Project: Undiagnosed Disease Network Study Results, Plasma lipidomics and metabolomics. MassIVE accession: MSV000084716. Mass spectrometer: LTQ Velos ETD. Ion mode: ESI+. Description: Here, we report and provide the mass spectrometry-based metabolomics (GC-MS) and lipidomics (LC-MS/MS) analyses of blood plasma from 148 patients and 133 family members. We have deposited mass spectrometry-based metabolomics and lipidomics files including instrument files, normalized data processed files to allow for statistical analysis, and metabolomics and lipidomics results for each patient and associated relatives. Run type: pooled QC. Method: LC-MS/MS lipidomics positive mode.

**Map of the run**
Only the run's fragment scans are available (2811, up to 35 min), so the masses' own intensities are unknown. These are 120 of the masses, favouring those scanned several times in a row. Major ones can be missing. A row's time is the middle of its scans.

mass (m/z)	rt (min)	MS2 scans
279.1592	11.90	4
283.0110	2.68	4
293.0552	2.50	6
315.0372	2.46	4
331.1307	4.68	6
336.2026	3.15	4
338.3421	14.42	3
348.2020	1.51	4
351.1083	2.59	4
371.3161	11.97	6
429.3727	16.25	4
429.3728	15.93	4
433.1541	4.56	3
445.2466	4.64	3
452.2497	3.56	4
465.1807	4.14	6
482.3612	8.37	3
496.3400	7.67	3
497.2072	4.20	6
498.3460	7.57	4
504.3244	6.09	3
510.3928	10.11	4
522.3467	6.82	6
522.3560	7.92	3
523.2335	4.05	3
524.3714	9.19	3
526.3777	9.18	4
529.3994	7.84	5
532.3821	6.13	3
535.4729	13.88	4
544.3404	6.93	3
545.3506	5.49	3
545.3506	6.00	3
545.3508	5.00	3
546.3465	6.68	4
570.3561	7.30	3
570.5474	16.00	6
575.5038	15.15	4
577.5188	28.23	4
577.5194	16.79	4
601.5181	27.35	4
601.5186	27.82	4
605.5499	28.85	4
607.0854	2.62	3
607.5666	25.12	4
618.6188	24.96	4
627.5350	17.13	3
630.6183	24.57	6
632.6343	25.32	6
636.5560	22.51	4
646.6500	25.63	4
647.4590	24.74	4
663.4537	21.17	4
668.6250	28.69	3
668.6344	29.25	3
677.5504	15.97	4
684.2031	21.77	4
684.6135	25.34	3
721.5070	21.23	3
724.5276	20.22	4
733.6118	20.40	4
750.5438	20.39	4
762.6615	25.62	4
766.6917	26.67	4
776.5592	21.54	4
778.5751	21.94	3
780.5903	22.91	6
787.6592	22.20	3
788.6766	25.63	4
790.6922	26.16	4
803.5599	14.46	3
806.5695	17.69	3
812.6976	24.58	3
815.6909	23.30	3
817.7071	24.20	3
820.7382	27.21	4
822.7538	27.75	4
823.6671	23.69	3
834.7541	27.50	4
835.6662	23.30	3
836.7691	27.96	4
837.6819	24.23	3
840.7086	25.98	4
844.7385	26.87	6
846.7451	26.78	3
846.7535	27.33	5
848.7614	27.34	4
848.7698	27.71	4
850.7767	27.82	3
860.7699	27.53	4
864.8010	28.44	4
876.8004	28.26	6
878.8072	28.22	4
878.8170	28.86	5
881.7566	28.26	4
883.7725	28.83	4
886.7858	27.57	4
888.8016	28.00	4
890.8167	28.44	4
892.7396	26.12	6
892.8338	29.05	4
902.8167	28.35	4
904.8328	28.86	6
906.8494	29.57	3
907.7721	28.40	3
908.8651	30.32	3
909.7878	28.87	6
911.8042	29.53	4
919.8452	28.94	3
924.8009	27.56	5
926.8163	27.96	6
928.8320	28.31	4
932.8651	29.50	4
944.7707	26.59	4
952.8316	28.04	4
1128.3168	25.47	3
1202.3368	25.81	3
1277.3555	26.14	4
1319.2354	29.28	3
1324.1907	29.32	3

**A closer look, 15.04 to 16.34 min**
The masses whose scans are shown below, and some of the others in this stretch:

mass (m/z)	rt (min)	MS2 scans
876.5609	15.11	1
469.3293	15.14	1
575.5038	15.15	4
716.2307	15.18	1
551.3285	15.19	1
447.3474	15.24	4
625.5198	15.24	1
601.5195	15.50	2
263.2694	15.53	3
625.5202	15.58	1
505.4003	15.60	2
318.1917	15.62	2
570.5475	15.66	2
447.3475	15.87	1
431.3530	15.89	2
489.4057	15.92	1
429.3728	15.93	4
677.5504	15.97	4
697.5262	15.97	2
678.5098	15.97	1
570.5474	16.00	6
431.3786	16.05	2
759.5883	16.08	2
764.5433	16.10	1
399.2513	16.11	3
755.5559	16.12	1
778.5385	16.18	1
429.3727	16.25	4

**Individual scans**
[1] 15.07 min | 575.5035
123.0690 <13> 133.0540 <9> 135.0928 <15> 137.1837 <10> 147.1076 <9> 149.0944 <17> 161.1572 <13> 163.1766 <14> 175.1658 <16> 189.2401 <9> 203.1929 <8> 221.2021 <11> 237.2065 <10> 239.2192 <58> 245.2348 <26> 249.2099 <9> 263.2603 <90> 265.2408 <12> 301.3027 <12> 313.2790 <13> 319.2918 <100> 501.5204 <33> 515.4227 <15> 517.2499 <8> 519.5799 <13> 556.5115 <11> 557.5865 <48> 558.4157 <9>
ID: Ion formula C37H67O4+; adduct and structure open. This scan alone may not settle the call.

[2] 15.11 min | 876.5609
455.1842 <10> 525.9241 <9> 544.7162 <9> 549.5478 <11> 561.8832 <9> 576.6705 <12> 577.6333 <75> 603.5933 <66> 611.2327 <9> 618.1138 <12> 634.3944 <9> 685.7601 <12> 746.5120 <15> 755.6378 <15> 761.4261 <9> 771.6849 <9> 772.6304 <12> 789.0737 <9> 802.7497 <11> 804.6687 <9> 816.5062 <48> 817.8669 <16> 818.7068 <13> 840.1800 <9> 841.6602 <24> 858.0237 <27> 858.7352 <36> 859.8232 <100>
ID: Tentative composition C45H83NO13P+.

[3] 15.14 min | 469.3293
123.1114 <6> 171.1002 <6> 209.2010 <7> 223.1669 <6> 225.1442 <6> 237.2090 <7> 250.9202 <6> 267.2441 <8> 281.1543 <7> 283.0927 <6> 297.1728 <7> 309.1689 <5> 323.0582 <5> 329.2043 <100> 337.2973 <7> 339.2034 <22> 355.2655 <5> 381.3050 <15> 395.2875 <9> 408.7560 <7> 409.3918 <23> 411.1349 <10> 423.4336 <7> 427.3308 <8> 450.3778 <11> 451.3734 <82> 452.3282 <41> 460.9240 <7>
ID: Tentative composition C28H46NaO4+. Another ion of the same compound would help confirm this.

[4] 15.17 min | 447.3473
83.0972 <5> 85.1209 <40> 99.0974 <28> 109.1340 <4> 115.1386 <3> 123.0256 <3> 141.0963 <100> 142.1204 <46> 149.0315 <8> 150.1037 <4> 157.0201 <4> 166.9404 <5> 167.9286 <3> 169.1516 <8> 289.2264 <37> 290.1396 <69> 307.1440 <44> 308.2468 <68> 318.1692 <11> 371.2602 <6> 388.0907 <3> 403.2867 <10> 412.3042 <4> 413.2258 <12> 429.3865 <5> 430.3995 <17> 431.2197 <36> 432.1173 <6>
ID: Tentative composition C28H47O4+. Some main peaks are unassigned, so the spectrum may be mixed.

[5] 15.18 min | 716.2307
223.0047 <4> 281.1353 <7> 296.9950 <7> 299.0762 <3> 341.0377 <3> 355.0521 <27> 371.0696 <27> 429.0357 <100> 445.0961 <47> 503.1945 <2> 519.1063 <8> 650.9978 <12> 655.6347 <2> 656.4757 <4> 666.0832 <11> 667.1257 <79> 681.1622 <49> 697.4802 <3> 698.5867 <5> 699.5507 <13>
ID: Likely siloxane background ion. This scan alone may not settle the call. Estimated probability 0.93.

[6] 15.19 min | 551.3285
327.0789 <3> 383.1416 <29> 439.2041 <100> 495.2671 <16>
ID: Tentatively bis(2,4-ditert-butylphenyl) phenyl phosphate, CC(C)(C)c1ccc(OP(=O)(Oc2ccccc2)Oc2ccc(C(C)(C)C)cc2C(C)(C)C)c(C(C)(C)C)c1 (C34H47O4P, [M+H]+). Estimated probability 0.55.
Peaks: 495.2671: C30H40O4P+ (loss of C4H8); 439.2041: C26H32O4P+ (loss of C8H16); 383.1416: C22H24O4P+ (loss of C12H24)
Candidates for C34H47O4P [M+H]+, with the chance of each: 0.55 bis(2,4-ditert-butylphenyl) phenyl phosphate, CC(C)(C)c1ccc(OP(=O)(Oc2ccccc2)Oc2ccc(C(C)(C)C)cc2C(C)(C)C)c(C(C)(C)C)c1; 0.45 not listed

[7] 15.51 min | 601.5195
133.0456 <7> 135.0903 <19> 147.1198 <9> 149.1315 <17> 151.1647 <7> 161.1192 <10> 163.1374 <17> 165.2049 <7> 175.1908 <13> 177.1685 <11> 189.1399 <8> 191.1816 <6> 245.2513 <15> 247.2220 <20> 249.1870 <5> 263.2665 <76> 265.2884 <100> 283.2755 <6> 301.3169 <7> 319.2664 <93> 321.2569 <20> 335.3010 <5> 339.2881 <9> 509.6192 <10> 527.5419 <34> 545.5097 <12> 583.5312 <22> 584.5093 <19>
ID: Tentative composition C39H69O4+.

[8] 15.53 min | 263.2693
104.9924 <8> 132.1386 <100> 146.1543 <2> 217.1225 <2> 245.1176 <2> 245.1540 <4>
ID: Tentative composition C14H35N2O2+. Estimated probability 0.74.
Peaks: 132.1386: C7H18NO+ (loss of C7H17NO)

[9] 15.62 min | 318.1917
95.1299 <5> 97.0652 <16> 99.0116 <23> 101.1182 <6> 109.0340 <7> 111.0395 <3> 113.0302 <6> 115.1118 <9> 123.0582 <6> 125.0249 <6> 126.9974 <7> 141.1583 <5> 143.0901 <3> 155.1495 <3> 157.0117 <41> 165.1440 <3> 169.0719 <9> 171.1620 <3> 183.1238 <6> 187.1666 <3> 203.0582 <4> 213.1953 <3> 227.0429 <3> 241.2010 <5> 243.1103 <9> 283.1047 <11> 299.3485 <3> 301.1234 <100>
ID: Ion formula C15H28NO6+; adduct and structure open. This scan alone may not settle the call. Some main peaks are unassigned, so the spectrum may be mixed.

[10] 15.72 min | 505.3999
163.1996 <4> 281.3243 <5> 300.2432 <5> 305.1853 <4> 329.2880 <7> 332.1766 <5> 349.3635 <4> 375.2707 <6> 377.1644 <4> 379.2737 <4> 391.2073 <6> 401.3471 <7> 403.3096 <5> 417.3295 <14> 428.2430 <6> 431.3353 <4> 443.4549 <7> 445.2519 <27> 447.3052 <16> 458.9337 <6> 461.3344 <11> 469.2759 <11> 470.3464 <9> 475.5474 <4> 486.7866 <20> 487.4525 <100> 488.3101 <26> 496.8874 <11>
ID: Tentative composition C30H53N2O4+. This scan alone may not settle the call. Some main peaks are unassigned, so the spectrum may be mixed.

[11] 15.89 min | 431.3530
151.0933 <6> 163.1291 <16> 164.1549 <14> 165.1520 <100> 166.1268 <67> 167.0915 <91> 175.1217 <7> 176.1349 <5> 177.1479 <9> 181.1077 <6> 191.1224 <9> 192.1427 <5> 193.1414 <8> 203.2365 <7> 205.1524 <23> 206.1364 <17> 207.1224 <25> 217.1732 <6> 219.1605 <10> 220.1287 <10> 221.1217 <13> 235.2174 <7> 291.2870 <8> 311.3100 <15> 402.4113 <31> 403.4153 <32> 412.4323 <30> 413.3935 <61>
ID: Tentative composition C28H47O3+. This scan alone may not settle the call. Some main peaks are unassigned, so the spectrum may be mixed.

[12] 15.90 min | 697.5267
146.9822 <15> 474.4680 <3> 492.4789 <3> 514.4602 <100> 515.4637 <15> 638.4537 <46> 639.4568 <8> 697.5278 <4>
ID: Lipid SM 32:1;O2 (C37H75N2O6P, [M+Na]+); chains and positions are not fixed. Estimated probability 0.97.
Peaks: 697.5278: precursor; 638.4537: C34H66NNaO6P+ (loss of C3H9N); 514.4602: C32H61NNaO2+ (loss of C5H14NO4P); 146.9822: C2H5NaO4P+

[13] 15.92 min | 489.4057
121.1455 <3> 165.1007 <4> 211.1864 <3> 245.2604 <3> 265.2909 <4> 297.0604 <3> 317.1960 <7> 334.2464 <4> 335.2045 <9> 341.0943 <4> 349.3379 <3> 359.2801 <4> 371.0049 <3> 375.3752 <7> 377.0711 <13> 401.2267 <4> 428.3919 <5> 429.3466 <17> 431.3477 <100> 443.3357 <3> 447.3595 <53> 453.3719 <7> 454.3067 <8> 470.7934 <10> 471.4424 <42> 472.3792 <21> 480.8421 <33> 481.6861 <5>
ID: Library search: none. No formula scored well. Neutral losses: NH3 to 472.3792, C3H6 to 447.3595.

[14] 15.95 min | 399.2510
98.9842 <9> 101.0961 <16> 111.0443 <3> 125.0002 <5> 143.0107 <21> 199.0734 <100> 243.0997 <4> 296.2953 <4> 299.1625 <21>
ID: [M+H]+ of C18H39O7P. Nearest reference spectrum Tri(butoxyethyl)phosphate, CCCCOCCOP(=O)(OCCOCCCC)OCCOCCCC; the fit is partial, so an isomer is as likely.
Peaks: 299.1625: C12H28O6P+ (loss of C6H12O); 243.0997: C8H20O6P+ (loss of C10H20O); 199.0734: C6H16O5P+; 143.0107: C2H8O5P+; 125.0002: C2H6O4P+; 101.0961: C6H13O+; 98.9842: H4O4P+

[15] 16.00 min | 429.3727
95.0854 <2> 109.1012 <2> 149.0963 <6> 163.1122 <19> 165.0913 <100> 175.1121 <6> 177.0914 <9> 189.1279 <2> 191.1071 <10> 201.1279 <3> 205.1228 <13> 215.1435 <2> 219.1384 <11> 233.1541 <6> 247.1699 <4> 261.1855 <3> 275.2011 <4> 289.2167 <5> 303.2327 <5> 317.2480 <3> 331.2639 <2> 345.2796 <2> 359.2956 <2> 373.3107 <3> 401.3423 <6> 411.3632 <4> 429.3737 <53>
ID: Ion formula C29H49O2+; adduct and structure open. Estimated probability 0.98.
Peaks: 429.3737: precursor; 401.3423: C27H45O2+ (loss of C2H4); 303.2327: C20H31O2+ (loss of C9H18); 289.2167: C19H29O2+ (loss of C10H20); 275.2011: C18H27O2+ (loss of C11H22); 247.1699: C16H23O2+ (loss of C13H26); 233.1541: C15H21O2+ (loss of C14H28); 219.1384: C14H19O2+; 205.1228: C13H17O2+; 191.1071: C12H15O2+; 177.0914: C11H13O2+; 175.1121: C12H15O+; 165.0913: C10H13O2+; 163.1122: C11H15O+; 149.0963: C10H13O+

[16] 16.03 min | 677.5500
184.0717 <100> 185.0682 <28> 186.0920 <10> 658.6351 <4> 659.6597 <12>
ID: Tentative composition C37H76N2O6P+. What was isolated is the M+2 isotope of that ion.

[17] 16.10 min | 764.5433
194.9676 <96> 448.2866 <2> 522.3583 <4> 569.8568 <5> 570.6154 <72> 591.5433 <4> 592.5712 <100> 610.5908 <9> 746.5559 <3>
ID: Tentative composition C40H79NO10P+. This scan alone may not settle the call.

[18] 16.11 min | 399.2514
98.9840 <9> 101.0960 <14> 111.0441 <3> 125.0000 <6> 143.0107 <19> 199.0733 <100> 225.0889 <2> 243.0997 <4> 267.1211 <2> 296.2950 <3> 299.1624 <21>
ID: C18H39O7P, [M+H]+: Tri(butoxyethyl)phosphate or an isomer (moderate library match). CCCCOCCOP(=O)(OCCOCCCC)OCCOCCCC.
Peaks: 299.1624: C12H28O6P+ (loss of C6H12O); 243.0997: C8H20O6P+ (loss of C10H20O); 225.0889: C8H18O5P+ (loss of C10H22O2); 199.0733: C6H16O5P+; 143.0107: C2H8O5P+; 125.0000: C2H6O4P+; 101.0960: C6H13O+; 98.9840: H4O4P+

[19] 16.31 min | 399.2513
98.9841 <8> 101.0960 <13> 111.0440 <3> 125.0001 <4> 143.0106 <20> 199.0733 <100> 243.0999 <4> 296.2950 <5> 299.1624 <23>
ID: C18H39O7P, [M+H]+: Tri(butoxyethyl)phosphate or an isomer (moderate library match). CCCCOCCOP(=O)(OCCOCCCC)OCCOCCCC.
Peaks: 299.1624: C12H28O6P+ (loss of C6H12O); 243.0999: C8H20O6P+ (loss of C10H20O); 199.0733: C6H16O5P+; 143.0106: C2H8O5P+; 125.0001: C2H6O4P+; 101.0960: C6H13O+; 98.9841: H4O4P+

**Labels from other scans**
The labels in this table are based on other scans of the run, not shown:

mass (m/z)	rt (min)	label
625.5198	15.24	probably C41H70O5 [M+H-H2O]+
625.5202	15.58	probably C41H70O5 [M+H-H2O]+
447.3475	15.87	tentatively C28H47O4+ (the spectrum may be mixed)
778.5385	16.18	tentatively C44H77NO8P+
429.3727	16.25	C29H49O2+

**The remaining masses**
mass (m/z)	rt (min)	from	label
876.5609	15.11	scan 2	tentatively C45H83NO13P+
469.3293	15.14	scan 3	tentatively C28H46NaO4+
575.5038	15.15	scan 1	probably C37H67O4+
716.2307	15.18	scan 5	probably a siloxane background ion
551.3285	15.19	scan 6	tentatively bis(2,4-ditert-butylphenyl) phenyl phosphate, C34H47O4P [M+H]+, usually a lab contaminant
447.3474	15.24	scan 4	tentatively C28H47O4+ (the spectrum may be mixed)
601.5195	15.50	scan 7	tentatively C39H69O4+
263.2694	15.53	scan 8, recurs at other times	tentatively C14H35N2O2+ (perhaps background, or a peak's tail)
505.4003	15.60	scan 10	tentatively C30H53N2O4+ (the spectrum may be mixed)
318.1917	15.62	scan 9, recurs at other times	probably C15H28NO6+ (the spectrum may be mixed) (perhaps background, or a peak's tail)
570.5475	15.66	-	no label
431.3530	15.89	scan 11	tentatively C28H47O3+ (the spectrum may be mixed)
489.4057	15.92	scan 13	no label
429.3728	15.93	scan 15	C29H49O2+
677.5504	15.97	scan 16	perhaps an isotope peak of C37H76N2O6P+
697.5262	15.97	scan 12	SM 32:1;O2, C37H75N2O6P [M+Na]+
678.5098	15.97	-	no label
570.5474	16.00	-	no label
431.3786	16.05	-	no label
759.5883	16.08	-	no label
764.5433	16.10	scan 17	tentatively C40H79NO10P+
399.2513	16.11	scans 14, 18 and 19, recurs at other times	tentatively Tri(butoxyethyl)phosphate or an isomer, C18H39O7P [M+H]+, usually a lab contaminant (perhaps background, or a peak's tail)
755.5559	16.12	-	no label